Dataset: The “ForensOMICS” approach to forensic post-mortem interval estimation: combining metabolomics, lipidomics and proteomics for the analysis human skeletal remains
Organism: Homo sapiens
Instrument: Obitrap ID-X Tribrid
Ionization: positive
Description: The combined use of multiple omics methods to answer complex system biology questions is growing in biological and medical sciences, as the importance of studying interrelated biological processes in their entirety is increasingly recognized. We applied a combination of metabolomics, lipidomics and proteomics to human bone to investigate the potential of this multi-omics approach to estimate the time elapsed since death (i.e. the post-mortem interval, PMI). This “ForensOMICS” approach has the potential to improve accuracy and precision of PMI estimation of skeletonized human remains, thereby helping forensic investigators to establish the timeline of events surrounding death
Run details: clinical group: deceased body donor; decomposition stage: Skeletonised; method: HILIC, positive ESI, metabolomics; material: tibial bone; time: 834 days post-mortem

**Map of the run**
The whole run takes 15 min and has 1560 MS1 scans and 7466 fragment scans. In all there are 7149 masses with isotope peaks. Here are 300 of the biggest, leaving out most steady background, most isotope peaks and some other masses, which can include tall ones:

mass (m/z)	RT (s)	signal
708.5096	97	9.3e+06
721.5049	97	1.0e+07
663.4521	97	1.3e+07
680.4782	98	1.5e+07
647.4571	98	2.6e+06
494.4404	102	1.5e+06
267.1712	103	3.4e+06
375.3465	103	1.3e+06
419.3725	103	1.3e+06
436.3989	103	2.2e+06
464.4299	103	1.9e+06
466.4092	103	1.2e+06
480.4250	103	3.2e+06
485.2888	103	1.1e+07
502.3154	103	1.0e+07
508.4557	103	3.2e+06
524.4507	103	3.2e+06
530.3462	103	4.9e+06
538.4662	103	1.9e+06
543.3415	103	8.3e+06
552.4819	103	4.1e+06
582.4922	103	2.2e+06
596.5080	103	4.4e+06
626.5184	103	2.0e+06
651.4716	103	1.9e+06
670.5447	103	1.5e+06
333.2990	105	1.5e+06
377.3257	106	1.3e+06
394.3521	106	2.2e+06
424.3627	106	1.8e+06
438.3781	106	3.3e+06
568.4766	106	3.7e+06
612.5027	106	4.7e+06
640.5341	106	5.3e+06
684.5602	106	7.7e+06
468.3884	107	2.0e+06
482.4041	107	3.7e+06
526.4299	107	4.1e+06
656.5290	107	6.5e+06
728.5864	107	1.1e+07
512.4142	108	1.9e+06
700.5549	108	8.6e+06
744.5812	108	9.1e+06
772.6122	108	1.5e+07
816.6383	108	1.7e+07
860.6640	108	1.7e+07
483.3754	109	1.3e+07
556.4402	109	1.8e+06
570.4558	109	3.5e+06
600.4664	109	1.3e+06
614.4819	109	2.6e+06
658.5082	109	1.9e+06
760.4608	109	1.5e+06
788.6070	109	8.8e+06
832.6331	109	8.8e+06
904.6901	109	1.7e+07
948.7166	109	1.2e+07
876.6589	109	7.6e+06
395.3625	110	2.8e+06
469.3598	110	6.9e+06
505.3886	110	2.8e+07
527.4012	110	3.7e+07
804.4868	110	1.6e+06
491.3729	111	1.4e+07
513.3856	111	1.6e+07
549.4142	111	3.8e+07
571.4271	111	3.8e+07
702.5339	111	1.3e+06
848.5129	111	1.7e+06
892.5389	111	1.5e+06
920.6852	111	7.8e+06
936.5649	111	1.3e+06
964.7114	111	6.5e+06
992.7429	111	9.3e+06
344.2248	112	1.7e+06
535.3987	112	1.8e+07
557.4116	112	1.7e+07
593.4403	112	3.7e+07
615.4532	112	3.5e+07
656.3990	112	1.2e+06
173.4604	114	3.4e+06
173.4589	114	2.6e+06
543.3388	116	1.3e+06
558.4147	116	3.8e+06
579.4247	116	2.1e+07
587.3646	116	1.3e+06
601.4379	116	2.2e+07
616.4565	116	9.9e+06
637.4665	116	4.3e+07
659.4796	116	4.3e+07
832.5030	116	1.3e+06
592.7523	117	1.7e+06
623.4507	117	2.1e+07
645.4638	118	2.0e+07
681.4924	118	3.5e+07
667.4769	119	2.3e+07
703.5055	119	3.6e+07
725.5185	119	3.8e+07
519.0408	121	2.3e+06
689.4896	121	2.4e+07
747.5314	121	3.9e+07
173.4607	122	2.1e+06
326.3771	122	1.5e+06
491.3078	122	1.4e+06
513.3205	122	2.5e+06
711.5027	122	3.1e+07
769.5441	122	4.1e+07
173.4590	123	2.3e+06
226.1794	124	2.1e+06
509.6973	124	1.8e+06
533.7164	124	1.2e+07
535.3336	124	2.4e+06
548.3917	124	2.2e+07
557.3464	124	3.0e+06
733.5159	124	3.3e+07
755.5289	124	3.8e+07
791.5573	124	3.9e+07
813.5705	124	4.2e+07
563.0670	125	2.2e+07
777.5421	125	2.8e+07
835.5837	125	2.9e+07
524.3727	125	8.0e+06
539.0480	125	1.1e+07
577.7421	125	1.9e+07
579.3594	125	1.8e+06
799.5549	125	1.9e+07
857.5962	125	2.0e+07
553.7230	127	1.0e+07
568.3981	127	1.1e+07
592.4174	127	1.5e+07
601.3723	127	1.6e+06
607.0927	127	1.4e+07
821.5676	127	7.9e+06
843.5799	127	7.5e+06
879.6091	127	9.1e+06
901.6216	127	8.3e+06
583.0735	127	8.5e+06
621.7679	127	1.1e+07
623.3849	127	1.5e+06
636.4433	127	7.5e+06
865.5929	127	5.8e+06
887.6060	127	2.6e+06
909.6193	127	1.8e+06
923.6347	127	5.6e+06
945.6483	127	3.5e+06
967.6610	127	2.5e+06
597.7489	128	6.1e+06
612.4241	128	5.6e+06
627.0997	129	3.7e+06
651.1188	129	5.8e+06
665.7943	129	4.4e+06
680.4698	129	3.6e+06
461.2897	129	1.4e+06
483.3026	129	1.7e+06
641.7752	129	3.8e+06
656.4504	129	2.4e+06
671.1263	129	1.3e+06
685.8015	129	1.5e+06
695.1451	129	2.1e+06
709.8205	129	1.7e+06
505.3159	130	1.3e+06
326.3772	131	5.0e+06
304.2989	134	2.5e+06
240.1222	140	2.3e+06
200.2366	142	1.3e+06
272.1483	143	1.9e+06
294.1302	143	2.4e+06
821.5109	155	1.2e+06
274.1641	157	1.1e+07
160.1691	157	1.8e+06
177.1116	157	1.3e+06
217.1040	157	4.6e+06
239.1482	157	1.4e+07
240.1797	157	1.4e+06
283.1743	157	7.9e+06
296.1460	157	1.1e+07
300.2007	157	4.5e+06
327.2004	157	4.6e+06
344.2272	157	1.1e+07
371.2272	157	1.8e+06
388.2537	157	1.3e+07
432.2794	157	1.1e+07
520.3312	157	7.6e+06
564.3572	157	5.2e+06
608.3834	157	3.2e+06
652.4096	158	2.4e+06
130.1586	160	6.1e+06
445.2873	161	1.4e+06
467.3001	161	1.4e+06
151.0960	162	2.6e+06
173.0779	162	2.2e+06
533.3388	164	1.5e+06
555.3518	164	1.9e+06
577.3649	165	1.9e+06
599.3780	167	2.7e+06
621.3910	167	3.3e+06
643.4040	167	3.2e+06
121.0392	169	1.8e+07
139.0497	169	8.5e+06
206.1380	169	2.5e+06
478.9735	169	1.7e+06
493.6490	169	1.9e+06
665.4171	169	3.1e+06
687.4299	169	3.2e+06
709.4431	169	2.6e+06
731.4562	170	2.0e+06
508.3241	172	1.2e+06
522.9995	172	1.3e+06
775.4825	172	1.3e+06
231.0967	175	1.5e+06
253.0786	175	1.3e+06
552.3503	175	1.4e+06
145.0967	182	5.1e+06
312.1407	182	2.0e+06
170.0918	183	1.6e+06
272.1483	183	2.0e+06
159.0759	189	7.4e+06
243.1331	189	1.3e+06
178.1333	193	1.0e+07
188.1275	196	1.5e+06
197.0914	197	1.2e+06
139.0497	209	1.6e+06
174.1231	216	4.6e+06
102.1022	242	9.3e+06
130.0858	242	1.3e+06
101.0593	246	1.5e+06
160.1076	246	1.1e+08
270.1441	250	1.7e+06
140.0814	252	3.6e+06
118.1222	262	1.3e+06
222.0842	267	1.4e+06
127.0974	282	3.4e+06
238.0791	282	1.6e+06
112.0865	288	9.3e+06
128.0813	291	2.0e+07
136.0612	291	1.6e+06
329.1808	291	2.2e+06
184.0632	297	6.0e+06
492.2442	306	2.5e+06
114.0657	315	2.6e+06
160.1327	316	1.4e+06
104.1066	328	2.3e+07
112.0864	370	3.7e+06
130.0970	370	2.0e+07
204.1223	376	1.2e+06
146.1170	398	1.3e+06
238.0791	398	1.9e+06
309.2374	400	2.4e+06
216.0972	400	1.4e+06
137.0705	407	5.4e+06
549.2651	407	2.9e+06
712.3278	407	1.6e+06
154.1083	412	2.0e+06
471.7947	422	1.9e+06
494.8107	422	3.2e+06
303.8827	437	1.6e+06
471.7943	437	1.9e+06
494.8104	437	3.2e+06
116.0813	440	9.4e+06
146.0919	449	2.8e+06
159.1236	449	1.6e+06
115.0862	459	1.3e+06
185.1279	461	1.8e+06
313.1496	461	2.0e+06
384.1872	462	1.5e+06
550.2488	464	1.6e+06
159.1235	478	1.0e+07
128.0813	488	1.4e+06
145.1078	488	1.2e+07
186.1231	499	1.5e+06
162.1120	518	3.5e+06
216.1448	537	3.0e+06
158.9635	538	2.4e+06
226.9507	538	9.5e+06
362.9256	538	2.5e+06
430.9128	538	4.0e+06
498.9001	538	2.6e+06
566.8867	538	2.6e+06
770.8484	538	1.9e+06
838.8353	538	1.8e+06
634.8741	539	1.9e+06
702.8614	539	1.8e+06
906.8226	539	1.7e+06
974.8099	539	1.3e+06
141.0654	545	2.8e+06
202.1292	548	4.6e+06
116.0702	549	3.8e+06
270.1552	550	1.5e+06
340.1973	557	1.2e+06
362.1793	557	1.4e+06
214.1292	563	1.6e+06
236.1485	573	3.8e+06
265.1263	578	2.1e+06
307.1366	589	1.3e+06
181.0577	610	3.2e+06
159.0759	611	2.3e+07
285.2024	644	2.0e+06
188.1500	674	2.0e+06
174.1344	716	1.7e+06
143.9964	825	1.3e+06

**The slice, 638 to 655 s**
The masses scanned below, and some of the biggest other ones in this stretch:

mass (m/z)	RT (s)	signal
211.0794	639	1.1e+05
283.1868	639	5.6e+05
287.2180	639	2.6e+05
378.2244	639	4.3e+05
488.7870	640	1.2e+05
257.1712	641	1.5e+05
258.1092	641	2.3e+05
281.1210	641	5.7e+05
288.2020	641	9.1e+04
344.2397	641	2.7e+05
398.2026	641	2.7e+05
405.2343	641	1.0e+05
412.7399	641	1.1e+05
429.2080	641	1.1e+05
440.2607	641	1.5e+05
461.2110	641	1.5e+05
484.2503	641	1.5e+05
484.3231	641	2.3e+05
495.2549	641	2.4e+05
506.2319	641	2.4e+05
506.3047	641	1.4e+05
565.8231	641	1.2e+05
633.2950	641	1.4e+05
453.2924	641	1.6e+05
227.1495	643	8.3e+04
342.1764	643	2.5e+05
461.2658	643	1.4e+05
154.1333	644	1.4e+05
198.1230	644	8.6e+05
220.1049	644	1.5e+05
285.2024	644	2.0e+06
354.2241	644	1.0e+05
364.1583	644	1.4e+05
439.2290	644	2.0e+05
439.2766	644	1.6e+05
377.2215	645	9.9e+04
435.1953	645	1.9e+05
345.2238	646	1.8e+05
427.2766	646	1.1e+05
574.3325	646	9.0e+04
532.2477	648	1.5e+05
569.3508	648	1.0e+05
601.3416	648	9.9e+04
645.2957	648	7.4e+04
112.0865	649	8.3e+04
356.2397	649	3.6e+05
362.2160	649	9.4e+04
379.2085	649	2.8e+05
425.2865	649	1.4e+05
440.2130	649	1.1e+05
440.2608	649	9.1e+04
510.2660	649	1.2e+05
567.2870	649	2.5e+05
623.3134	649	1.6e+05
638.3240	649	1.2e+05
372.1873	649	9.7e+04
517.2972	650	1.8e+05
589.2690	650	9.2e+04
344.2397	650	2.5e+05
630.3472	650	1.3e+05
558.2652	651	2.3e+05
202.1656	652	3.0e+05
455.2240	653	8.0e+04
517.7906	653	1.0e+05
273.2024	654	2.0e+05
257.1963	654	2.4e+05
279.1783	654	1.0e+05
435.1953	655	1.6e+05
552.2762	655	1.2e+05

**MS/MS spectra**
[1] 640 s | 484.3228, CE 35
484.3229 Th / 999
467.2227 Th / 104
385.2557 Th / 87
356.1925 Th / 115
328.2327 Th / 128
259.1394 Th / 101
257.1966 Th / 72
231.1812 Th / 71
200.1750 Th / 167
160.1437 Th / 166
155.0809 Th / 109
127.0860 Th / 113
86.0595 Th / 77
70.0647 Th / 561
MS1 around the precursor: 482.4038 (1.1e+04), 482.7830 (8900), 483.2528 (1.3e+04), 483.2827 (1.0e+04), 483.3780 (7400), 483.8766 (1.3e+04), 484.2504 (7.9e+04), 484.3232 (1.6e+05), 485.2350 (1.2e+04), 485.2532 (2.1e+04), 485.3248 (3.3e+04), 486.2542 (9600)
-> Not annotated.

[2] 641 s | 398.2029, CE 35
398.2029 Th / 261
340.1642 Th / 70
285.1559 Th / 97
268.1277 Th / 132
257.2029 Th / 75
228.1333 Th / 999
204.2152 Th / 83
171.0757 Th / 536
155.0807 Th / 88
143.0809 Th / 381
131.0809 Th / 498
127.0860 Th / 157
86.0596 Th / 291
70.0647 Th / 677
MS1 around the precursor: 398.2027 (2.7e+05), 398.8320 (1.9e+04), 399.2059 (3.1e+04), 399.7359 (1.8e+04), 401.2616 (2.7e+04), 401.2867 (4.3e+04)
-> Likely formula C17H27N5O6 ([M+H]+, ion C17H28N5O6+). Estimated probability 0.96. Likely class: Carboxylic acids and derivatives.
Peaks: 398.2029: C17H28N5O6+ precursor; 268.1277: C12H18N3O4+; 228.1333: C10H18N3O3+; 171.0757: C7H11N2O3+; 155.0807: C7H11N2O2+; 143.0809: C6H11N2O2+; 131.0809: C5H11N2O2+; 127.0860: C6H11N2O+; 86.0596: C4H8NO+; 70.0647: C4H8N+

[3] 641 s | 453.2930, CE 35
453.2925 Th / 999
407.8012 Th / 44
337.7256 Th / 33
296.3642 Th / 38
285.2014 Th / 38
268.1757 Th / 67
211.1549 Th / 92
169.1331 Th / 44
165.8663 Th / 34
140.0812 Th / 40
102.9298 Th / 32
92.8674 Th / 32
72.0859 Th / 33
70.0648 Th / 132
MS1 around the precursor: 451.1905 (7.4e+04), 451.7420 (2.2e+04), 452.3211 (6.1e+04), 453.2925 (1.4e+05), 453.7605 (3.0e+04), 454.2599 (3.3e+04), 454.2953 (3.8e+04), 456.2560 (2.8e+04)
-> No annotation.

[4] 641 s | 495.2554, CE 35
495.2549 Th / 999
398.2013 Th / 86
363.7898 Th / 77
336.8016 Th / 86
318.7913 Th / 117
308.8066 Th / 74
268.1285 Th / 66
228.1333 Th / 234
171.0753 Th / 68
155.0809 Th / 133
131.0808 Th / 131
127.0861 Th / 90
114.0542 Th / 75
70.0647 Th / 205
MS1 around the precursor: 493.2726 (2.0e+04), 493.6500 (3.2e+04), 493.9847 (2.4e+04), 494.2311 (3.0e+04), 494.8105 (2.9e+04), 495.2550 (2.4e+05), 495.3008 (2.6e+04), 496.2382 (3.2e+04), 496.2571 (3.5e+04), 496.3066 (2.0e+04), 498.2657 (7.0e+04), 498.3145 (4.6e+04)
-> Not annotated.

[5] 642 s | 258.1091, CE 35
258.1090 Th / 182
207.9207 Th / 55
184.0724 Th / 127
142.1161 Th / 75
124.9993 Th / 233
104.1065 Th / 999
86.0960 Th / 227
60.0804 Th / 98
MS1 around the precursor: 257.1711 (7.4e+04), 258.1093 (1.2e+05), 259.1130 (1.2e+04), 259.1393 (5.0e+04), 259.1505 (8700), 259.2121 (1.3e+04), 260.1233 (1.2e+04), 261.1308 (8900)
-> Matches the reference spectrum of Glycero-3-phosphocholine. Formula C8H21NO6P, ion [M]+, structure C[N+](C)(C)CCOP(=O)(O)OCC(O)CO. Class: Glycerophospholipids.
Peaks: 258.1090: C8H21NO6P+ precursor; 184.0724: C5H15NO4P+ loss of C3H6O2; 124.9993: C2H6O4P+; 104.1065: C5H14NO+; 86.0960: C5H12N+; 60.0804: C3H10N+

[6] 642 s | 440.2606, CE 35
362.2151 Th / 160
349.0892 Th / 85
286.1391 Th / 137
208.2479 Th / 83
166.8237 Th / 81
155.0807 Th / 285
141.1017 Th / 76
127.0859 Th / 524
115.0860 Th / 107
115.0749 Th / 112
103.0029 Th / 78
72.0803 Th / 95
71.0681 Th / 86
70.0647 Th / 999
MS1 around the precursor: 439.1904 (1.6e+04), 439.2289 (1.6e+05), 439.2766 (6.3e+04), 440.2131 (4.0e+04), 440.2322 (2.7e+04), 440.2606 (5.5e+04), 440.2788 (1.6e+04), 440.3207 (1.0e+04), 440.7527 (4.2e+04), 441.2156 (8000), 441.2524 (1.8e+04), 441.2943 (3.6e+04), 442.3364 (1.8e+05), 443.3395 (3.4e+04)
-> Unassigned. The spectrum may be mixed.

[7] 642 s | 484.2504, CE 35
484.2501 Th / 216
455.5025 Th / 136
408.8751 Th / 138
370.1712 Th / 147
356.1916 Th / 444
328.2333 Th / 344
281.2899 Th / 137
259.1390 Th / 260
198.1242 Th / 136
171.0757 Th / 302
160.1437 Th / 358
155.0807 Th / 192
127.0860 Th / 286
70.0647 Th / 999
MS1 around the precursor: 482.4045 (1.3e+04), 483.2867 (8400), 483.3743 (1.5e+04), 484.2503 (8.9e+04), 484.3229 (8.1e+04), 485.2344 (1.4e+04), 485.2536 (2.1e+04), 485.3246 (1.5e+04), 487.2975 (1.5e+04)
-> Unassigned.

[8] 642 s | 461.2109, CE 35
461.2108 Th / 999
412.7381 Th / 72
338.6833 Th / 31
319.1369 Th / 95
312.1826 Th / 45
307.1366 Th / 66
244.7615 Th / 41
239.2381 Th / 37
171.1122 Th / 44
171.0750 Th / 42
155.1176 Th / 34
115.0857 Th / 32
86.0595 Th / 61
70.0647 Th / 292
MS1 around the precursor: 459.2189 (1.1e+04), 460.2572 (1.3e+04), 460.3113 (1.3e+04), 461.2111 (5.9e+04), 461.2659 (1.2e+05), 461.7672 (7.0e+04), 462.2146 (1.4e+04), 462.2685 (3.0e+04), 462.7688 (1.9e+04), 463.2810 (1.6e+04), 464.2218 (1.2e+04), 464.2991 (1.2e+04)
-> Not annotated. The spectrum may be mixed.

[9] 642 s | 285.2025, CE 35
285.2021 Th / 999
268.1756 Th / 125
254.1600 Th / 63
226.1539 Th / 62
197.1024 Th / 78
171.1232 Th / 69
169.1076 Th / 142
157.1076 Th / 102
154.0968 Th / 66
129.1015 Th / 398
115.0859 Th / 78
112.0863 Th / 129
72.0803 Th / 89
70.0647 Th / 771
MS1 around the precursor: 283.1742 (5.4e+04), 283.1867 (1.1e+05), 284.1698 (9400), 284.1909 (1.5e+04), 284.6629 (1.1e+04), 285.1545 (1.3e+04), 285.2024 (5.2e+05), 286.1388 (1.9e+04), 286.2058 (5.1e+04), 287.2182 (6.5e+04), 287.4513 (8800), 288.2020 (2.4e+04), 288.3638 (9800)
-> Likely formula C12H24N6O2 ([M+H]+, ion C12H25N6O2+). Estimated probability 0.97. Likely class: Carboxylic acids and derivatives.
Candidates for C12H24N6O2 [M+H]+, with the chance of each: NC(N)=NCCCC(N)C(=O)NCC(=O)N1CCCC1 (in silico) 22%; not listed 78%
Peaks: 285.2021: C12H25N6O2+ precursor; 268.1756: C12H22N5O2+ loss of NH3; 254.1600: C11H20N5O2+ loss of CH5N; 226.1539: C11H20N3O2+ loss of CH5N3; 197.1024: C8H13N4O2+ loss of C4H12N2; 171.1232: C7H15N4O+; 169.1076: C7H13N4O+; 157.1076: C6H13N4O+; 154.0968: C7H12N3O+; 129.1015: C6H13N2O+; 115.0859: C5H11N2O+; 112.0863: C5H10N3+; 72.0803: C4H10N+; 70.0647: C4H8N+

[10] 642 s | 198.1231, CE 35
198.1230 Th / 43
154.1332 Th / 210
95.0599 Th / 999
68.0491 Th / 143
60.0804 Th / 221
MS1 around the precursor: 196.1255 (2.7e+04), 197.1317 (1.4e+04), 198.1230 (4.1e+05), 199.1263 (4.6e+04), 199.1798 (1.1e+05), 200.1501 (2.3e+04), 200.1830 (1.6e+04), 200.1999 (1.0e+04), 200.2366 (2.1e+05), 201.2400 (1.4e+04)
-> [M+H]+ of C9H15N3O2, probably Hercynine, C[N+](C)(C)C(Cc1cnc[nH]1)C(=O)[O-]. Estimated probability 0.71. Likely class: Carboxylic acids and derivatives.
Candidates for C9H15N3O2 [M+H]+, with the chance of each: Hercynine, C[N+](C)(C)C(Cc1cnc[nH]1)C(=O)[O-] 71%; not listed 29%
Peaks: 198.1230: C9H16N3O2+ precursor; 154.1332: C8H16N3+ loss of CO2; 95.0599: C5H7N2+; 68.0491: C4H6N+; 60.0804: C3H10N+ protonated trimethylamine

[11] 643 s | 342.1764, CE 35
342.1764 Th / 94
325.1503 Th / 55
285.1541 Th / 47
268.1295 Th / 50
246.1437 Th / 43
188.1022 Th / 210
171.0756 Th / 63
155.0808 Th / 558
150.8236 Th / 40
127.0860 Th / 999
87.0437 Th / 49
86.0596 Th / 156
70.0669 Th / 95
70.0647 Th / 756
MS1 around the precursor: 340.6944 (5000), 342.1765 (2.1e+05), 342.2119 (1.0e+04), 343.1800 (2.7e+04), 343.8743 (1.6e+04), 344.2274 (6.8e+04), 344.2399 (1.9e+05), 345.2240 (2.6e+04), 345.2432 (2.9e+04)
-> Ion formula probably C14H24N5O5+. Another ion of the same compound would help confirm this. Estimated probability 0.58.
Peaks: 342.1764: C14H24N5O5+ precursor; 285.1541: C12H21N4O4+ loss of C2H3NO; 246.1437: C10H20N3O4+ loss of C4H4N2O; 188.1022: C7H14N3O3+; 171.0756: C7H11N2O3+; 155.0808: C7H11N2O2+; 127.0860: C6H11N2O+; 87.0437: C4H7O2+; 86.0596: C4H8NO+; 70.0647: C4H8N+

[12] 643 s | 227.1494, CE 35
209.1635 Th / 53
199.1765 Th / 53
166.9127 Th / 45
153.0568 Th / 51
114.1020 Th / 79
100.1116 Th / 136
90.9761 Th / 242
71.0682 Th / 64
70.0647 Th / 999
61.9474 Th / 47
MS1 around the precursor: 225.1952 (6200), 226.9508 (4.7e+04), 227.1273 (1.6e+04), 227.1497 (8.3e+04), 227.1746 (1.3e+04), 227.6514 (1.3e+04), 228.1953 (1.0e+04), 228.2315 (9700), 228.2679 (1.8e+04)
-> Ranked ion formulas (unconfirmed): C10H19N4O2+, score 0.18. The spectrum may be mixed.

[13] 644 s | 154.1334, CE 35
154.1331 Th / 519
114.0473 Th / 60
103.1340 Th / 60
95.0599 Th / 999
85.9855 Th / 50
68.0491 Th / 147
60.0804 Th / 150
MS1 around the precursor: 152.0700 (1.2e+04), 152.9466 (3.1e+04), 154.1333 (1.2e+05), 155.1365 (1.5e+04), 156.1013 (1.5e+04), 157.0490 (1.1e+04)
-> Comes out with scan 10, whose fragments include this mass, so it may be a piece formed before the scan. Without that clue: Composition C8H16N3+; not identified further. Possibly formed in the source. Estimated probability 1.00.
Peaks: 154.1331: C8H16N3+ precursor; 95.0599: C5H7N2+ loss of C3H9N; 68.0491: C4H6N+ loss of C4H10N2; 60.0804: C3H10N+ loss of C5H6N2

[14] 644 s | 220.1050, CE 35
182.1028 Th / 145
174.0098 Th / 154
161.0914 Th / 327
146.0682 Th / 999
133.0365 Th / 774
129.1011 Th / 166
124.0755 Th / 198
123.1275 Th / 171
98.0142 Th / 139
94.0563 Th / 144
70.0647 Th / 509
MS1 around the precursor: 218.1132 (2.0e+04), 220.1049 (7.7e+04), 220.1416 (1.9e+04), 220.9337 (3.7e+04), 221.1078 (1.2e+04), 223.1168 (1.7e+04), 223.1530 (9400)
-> Comes out with scan 10, and the two masses fit one molecule, C9H15N3O2, as [M+H]+ there and [M+Na]+ here. [M+Na]+ of C9H15N3O2; best candidate, uncertain: Hercynine, C[N+](C)(C)C(Cc1cnc[nH]1)C(=O)[O-]. Estimated probability 0.52. Likely class: Carboxylic acids and derivatives. This scan alone may not settle the call.
Candidates for C9H15N3O2 [M+Na]+, with the chance of each: Hercynine, C[N+](C)(C)C(Cc1cnc[nH]1)C(=O)[O-] 52%; not listed 48%
Peaks: 146.0682: C6H9N3Na+ loss of C3H6O2; 133.0365: C5H6N2NaO+ loss of C4H9NO; 129.1011: C6H13N2O+ loss of C3H2NNaO; 124.0755: C7H10NO+ loss of C2H5N2NaO; 70.0647: C4H8N+

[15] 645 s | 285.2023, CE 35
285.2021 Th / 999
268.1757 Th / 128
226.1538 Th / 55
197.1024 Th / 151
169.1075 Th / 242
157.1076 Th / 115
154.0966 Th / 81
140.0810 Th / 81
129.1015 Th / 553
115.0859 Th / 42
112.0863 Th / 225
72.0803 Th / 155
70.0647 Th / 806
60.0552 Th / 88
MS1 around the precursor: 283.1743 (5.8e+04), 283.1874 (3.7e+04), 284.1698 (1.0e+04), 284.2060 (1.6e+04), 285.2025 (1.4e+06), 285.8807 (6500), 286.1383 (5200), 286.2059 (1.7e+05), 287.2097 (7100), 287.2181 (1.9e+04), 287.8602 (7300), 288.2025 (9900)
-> Likely formula C12H24N6O2 ([M+H]+, ion C12H25N6O2+). Estimated probability 0.99. Likely class: Carboxylic acids and derivatives.
Candidates for C12H24N6O2 [M+H]+, with the chance of each: NC(N)=NCCCC(N)C(=O)NCC(=O)N1CCCC1 (in silico) 22%; not listed 78%
Peaks: 285.2021: C12H25N6O2+ precursor; 268.1757: C12H22N5O2+ loss of NH3; 226.1538: C11H20N3O2+ loss of CH5N3; 197.1024: C8H13N4O2+ loss of C4H12N2; 169.1075: C7H13N4O+; 157.1076: C6H13N4O+; 154.0966: C7H12N3O+; 140.0810: C6H10N3O+; 129.1015: C6H13N2O+; 115.0859: C5H11N2O+; 112.0863: C5H10N3+; 72.0803: C4H10N+; 70.0647: C4H8N+

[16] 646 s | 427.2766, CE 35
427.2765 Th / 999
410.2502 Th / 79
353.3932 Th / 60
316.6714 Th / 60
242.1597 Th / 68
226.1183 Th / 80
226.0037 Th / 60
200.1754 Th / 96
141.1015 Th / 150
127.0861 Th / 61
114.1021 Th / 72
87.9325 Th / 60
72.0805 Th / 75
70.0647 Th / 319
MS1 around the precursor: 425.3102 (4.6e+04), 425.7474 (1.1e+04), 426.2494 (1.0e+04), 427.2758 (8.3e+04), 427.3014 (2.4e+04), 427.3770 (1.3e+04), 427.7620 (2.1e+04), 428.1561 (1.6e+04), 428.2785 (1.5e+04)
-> Losses from the precursor: NH3 to 410.2502.

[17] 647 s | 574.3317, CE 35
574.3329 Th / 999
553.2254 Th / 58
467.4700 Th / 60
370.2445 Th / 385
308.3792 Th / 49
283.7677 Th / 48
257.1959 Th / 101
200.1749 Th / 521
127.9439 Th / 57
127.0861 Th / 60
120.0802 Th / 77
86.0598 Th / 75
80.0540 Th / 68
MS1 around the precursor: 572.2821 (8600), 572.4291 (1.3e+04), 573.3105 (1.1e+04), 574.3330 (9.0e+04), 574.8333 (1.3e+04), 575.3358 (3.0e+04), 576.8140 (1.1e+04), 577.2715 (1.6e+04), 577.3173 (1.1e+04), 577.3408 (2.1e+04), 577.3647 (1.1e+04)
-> Unknown.

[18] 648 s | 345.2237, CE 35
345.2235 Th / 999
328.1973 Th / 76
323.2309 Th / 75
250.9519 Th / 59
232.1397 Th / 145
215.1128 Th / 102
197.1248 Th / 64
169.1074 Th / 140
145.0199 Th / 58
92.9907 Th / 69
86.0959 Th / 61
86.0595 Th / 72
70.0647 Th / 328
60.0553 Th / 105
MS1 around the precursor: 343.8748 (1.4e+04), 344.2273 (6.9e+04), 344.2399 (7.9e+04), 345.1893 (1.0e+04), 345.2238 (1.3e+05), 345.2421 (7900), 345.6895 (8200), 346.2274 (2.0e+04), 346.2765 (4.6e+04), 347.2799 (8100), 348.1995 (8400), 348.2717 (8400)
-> Ion formula probably C14H29N6O4+. Estimated probability 0.86.
Candidates for C14H28N6O4 [M+H]+, with the chance of each: Ile-Gly-Arg, CCC(C)C(N)C(=O)NCC(=O)NC(CCCN=C(N)N)C(=O)O 11%; Arg-Gly-Ile, CCC(C)C(NC(=O)CNC(=O)C(N)CCCN=C(N)N)C(=O)O 9%; Ile-Arg-Gly, CCC(C)C(N)C(=O)NC(CCCN=C(N)N)C(=O)NCC(=O)O 8%; Arg-Ile-Gly, CCC(C)C(NC(=O)C(N)CCCN=C(N)N)C(=O)NCC(=O)O 5%; Leu-Arg-Gly, CC(C)CC(N)C(=O)NC(CCCN=C(N)N)C(=O)NCC(=O)O 4%; not listed 63%
Peaks: 345.2235: C14H29N6O4+ precursor; 328.1973: C14H26N5O4+ loss of NH3; 232.1397: C8H18N5O3+; 215.1128: C8H15N4O3+; 169.1074: C7H13N4O+; 86.0959: C5H12N+; 86.0595: C4H8NO+; 70.0647: C4H8N+

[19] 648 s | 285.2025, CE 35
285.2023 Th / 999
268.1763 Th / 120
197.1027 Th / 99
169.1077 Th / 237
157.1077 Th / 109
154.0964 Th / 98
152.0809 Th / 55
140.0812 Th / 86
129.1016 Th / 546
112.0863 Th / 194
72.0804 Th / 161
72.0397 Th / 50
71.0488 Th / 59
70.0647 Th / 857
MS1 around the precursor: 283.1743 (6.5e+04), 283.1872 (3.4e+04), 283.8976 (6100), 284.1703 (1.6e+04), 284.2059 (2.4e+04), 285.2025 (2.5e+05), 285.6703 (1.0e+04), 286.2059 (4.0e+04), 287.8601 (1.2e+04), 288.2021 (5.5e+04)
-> Likely formula C12H24N6O2 ([M+H]+, ion C12H25N6O2+). Estimated probability 0.99. Likely class: Carboxylic acids and derivatives.
Candidates for C12H24N6O2 [M+H]+, with the chance of each: NC(N)=NCCCC(N)C(=O)NCC(=O)N1CCCC1 (in silico) 22%; not listed 78%
Peaks: 285.2023: C12H25N6O2+ precursor; 268.1763: C12H22N5O2+ loss of NH3; 197.1027: C8H13N4O2+ loss of C4H12N2; 169.1077: C7H13N4O+; 157.1077: C6H13N4O+; 154.0964: C7H12N3O+; 152.0809: C7H10N3O+; 140.0812: C6H10N3O+; 129.1016: C6H13N2O+; 112.0863: C5H10N3+; 72.0804: C4H10N+; 71.0488: C4H7O+; 70.0647: C4H8N+

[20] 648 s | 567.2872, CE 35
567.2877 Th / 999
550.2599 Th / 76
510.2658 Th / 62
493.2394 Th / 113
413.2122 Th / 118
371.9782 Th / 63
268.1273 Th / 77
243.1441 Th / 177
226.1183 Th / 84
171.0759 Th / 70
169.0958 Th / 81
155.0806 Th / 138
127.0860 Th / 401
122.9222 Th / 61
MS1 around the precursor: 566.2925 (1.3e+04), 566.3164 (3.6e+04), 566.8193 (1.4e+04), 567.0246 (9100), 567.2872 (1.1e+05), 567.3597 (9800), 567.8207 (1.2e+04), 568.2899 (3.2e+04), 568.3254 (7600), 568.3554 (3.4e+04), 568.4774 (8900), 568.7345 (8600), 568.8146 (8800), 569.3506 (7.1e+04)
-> Ranked ion formulas (unconfirmed): C24H49N4O5P2S+, score 0.45. Losses from the precursor: NH3 to 550.2599.

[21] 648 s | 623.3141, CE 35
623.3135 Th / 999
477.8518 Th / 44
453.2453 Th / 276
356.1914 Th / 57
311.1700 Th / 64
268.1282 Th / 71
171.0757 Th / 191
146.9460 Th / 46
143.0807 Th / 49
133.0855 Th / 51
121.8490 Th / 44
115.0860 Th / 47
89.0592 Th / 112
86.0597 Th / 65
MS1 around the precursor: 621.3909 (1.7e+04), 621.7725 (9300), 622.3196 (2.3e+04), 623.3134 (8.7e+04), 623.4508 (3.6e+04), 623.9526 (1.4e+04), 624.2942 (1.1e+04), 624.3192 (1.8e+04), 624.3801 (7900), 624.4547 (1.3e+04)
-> Not annotated.

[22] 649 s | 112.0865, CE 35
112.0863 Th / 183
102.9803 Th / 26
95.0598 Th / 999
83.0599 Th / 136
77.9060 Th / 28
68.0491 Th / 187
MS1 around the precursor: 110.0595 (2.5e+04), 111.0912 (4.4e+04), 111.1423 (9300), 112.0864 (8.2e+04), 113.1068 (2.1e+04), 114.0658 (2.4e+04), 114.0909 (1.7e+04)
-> Composition C5H10N3+; not identified further. Estimated probability 1.00. Likely class: Organonitrogen compounds.
Peaks: 112.0863: C5H10N3+ precursor; 95.0598: C5H7N2+ loss of NH3; 83.0599: C4H7N2+ loss of CH3N; 68.0491: C4H6N+ loss of CH4N2

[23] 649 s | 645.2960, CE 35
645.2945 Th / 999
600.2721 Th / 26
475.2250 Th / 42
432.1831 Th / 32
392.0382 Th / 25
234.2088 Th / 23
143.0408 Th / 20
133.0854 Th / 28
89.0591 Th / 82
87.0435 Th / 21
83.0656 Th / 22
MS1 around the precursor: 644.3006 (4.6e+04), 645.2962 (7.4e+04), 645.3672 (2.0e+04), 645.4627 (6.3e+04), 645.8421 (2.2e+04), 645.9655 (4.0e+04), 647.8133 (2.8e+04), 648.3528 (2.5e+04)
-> Not annotated. The spectrum may be mixed.

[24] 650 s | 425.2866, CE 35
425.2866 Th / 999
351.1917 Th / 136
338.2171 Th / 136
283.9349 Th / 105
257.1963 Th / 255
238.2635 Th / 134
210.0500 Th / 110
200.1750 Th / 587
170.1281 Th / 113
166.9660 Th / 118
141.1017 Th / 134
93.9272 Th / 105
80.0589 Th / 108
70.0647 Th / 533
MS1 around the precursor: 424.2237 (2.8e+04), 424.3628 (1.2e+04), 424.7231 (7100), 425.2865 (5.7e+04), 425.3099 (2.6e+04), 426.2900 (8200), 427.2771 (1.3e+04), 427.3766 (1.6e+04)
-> No confident match or formula.

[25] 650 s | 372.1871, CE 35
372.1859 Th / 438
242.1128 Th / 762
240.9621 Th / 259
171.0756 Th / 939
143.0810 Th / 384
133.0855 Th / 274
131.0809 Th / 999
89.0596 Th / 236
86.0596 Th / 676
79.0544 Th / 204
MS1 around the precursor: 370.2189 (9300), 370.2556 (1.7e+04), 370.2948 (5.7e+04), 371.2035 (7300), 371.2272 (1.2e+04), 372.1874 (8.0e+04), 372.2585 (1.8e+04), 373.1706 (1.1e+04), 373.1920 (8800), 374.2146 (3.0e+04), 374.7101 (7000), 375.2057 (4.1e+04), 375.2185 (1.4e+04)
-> No confident match or formula.

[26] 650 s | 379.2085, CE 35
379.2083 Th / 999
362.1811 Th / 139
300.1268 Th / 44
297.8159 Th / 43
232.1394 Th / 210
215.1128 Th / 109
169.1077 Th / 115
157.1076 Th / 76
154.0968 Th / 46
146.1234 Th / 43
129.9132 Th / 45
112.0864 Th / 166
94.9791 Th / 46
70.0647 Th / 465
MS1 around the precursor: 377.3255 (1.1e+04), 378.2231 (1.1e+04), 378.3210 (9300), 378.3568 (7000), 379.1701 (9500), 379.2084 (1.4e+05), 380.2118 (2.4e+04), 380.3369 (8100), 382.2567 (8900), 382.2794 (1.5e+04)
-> Likely formula C17H26N6O4 ([M+H]+, ion C17H27N6O4+). Estimated probability 0.96. Likely class: Polypeptides.
Candidates for C17H26N6O4 [M+H]+, with the chance of each: Arg-Gly-Phe, NC(N)=NCCCC(N)C(=O)NCC(=O)NC(Cc1ccccc1)C(=O)O 44%; not listed 56%
Peaks: 379.2083: C17H27N6O4+ precursor; 362.1811: C17H24N5O4+ loss of NH3; 232.1394: C8H18N5O3+; 215.1128: C8H15N4O3+; 169.1077: C7H13N4O+; 157.1076: C6H13N4O+; 154.0968: C7H12N3O+; 112.0864: C5H10N3+; 70.0647: C4H8N+

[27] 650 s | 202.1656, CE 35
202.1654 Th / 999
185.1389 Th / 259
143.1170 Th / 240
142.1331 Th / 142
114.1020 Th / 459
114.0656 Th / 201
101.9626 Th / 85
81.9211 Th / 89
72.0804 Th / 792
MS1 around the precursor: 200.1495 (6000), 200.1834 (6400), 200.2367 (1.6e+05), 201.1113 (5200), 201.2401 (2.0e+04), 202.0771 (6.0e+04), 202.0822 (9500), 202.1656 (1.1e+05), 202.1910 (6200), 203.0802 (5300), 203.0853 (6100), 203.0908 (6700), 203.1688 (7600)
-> Likely formula C8H19N5O ([M+H]+, ion C8H20N5O+). Estimated probability 0.96. Likely class: Carboxylic acids and derivatives.
Candidates for C8H19N5O [M+H]+, with the chance of each: N=C(N)NCCCCNC(=O)CCN (in silico) 6%; 2-amino-N-[4-(diaminomethylideneamino)butyl]propanamide, CC(N)C(=O)NCCCCN=C(N)N (in silico) 4%; CNCC(=O)NCCCCNC(=N)N (in silico) 4%; not listed 86%
Peaks: 202.1654: C8H20N5O+ precursor; 185.1389: C8H17N4O+ loss of NH3; 143.1170: C7H15N2O+ loss of CH5N3; 142.1331: C7H16N3+ loss of CH4N2O; 114.1020: C5H12N3+ loss of C3H8N2O; 114.0656: C4H8N3O+ loss of C4H12N2; 72.0804: C4H10N+

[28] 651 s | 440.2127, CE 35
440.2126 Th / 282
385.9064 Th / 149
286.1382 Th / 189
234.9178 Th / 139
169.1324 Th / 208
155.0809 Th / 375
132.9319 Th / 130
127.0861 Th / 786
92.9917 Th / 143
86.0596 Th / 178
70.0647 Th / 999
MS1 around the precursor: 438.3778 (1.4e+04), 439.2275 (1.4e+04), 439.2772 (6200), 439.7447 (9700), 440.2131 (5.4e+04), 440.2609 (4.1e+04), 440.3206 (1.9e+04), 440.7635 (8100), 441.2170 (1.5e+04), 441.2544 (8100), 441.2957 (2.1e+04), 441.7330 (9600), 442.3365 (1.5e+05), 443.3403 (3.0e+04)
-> [M+H]+ of C19H29N5O7; a weak lead is NCC(=O)N1CCCC1C(=O)N1CC(O)CC1C(=O)NCC(=O)N1CCCC1C(=O)O or something close to it. Estimated probability 0.51. Likely class: Polypeptides. The spectrum may be mixed.
Candidates for C19H29N5O7 [M+H]+, with the chance of each: NCC(=O)N1CCCC1C(=O)N1CC(O)CC1C(=O)NCC(=O)N1CCCC1C(=O)O 37%; not listed 63%
Peaks: 440.2126: C19H30N5O7+ precursor; 286.1382: C12H20N3O5+; 169.1324: C9H17N2O+; 155.0809: C7H11N2O2+; 127.0861: C6H11N2O+; 86.0596: C4H8NO+; 70.0647: C4H8N+

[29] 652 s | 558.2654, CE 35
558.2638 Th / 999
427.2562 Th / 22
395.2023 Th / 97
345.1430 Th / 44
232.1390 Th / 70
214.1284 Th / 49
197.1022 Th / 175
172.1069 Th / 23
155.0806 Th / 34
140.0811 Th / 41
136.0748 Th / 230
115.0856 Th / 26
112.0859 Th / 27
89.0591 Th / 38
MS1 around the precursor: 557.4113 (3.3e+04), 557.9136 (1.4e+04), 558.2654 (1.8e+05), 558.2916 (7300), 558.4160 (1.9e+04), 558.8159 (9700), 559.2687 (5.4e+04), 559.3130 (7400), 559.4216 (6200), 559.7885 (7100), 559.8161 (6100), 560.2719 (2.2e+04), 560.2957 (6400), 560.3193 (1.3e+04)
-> Likely formula C26H35N7O7 ([M+H]+, ion C26H36N7O7+). Estimated probability 0.95. Likely class: Polypeptides.
Candidates for C26H35N7O7 [M+H]+, with the chance of each: N=C(N)NCCCC(NC(=O)CN)C(=O)NC(Cc1ccc(O)cc1)C(=O)NC(Cc1ccc(O)cc1)C(=O)O (in silico) 13%; not listed 87%
Peaks: 558.2638: C26H36N7O7+ precursor; 395.2023: C17H27N6O5+; 345.1430: C18H21N2O5+; 232.1390: C8H18N5O3+; 214.1284: C8H16N5O2+; 197.1022: C8H13N4O2+; 172.1069: C7H14N3O2+; 155.0806: C7H11N2O2+; 140.0811: C6H10N3O+; 136.0748: C8H10NO+; 115.0856: C5H11N2O+; 112.0859: C5H10N3+

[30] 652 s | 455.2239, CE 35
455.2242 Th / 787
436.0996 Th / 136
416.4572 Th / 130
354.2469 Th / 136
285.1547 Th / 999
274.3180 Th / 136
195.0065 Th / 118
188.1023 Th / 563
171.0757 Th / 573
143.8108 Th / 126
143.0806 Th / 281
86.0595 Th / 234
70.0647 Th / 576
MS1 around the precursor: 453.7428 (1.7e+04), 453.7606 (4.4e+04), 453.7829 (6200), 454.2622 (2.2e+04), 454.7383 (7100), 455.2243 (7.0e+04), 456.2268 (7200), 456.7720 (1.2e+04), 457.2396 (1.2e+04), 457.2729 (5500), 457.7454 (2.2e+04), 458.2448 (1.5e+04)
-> Ion formula probably C19H31N6O7+. The call may need more than this one scan. Estimated probability 0.57.
Candidates for C19H30N6O7 [M+H]+, with the chance of each: NC(=O)CCC(NC(=O)C1CCCN1C(=O)CNC(=O)C1CCCN1)C(=O)NCC(=O)O 7%; NCC(=O)N1CCCC1C(=O)N1CCCC1C(=O)NC(CCC(N)=O)C(=O)NCC(=O)O (in silico) 5%; not listed 88%
Peaks: 455.2242: C19H31N6O7+ precursor; 285.1547: C12H21N4O4+; 188.1023: C7H14N3O3+; 171.0757: C7H11N2O3+; 143.0806: C6H11N2O2+; 86.0595: C4H8NO+; 70.0647: C4H8N+

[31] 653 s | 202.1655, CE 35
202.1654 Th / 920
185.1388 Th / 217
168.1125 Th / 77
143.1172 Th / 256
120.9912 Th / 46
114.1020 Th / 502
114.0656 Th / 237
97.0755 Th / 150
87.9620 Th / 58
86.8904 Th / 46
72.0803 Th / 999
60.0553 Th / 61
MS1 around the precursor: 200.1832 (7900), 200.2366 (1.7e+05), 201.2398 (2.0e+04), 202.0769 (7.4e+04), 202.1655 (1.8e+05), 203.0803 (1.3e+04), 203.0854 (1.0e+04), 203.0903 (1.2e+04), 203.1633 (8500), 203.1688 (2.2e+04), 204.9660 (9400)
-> Likely formula C8H19N5O ([M+H]+, ion C8H20N5O+). Estimated probability 0.96. Likely class: Carboxylic acids and derivatives.
Candidates for C8H19N5O [M+H]+, with the chance of each: N=C(N)NCCCCNC(=O)CCN (in silico) 6%; 2-amino-N-[4-(diaminomethylideneamino)butyl]propanamide, CC(N)C(=O)NCCCCN=C(N)N (in silico) 4%; CNCC(=O)NCCCCNC(=N)N (in silico) 4%; not listed 86%
Peaks: 202.1654: C8H20N5O+ precursor; 185.1388: C8H17N4O+ loss of NH3; 143.1172: C7H15N2O+ loss of CH5N3; 114.1020: C5H12N3+ loss of C3H8N2O; 114.0656: C4H8N3O+ loss of C4H12N2; 97.0755: C5H9N2+; 72.0803: C4H10N+

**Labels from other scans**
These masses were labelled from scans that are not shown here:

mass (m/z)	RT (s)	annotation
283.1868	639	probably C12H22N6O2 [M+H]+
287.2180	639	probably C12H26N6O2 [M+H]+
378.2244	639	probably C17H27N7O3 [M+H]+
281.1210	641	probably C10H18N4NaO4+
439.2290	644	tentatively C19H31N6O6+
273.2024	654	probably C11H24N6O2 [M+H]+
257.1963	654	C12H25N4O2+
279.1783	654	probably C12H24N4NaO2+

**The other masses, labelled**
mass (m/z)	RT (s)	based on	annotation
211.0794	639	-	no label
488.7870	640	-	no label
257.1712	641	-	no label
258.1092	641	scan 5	putatively Glycero-3-phosphocholine, C8H21NO6P [M]+
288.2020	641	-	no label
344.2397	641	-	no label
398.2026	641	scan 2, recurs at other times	probably C17H27N5O6 [M+H]+ (perhaps background, or a peak's tail)
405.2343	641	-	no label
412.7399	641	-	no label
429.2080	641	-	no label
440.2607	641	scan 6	no label
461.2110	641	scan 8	no label
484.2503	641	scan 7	no label
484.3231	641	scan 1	no label
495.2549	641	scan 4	no label
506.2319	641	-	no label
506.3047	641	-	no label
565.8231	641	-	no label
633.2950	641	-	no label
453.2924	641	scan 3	no label
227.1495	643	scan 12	no label
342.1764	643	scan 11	tentatively C14H24N5O5+
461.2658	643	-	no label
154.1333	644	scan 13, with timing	C8H16N3+, probably an in-source fragment of the molecule that gives 198.1230 (likely Hercynine)
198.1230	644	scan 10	likely Hercynine, C9H15N3O2 [M+H]+
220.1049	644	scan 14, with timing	probably [M+Na]+ of the molecule that gives 198.1230 (likely Hercynine)
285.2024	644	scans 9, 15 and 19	probably C12H24N6O2 [M+H]+
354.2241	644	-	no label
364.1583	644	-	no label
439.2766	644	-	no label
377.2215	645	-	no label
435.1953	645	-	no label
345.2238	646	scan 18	tentatively C14H29N6O4+
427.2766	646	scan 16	no label
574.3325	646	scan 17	no label
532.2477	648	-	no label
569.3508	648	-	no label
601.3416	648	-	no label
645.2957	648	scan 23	no label
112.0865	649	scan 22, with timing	C5H10N3+, probably an in-source fragment of the molecule that gives 379.2085 (C17H26N6O4)
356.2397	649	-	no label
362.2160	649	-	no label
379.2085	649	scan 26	probably C17H26N6O4 [M+H]+
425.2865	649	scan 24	no label
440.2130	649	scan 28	tentatively NCC(=O)N1CCCC1C(=O)N1CC(O)CC1C(=O)NCC(=O)N1CCCC1C(=O)O or an isomer, C19H29N5O7 [M+H]+ (the spectrum may be mixed)
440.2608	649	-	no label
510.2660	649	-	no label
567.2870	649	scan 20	no label
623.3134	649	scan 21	no label
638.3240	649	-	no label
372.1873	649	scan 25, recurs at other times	no label (perhaps background, or a peak's tail)
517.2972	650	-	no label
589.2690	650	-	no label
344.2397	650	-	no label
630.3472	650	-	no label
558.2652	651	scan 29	probably C26H35N7O7 [M+H]+
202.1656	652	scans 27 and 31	probably C8H19N5O [M+H]+
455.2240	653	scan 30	tentatively C19H31N6O7+
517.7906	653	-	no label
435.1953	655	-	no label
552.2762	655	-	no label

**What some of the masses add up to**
- At 644 s, 3 masses probably come from one molecule, likely Hercynine (C9H15N3O2): 198.1230 [M+H]+, 220.1049 [M+Na]+ and 154.1333 fragment.
- At 649 s, 2 masses probably come from one molecule, C17H26N6O4: 379.2085 [M+H]+ and 112.0865 fragment.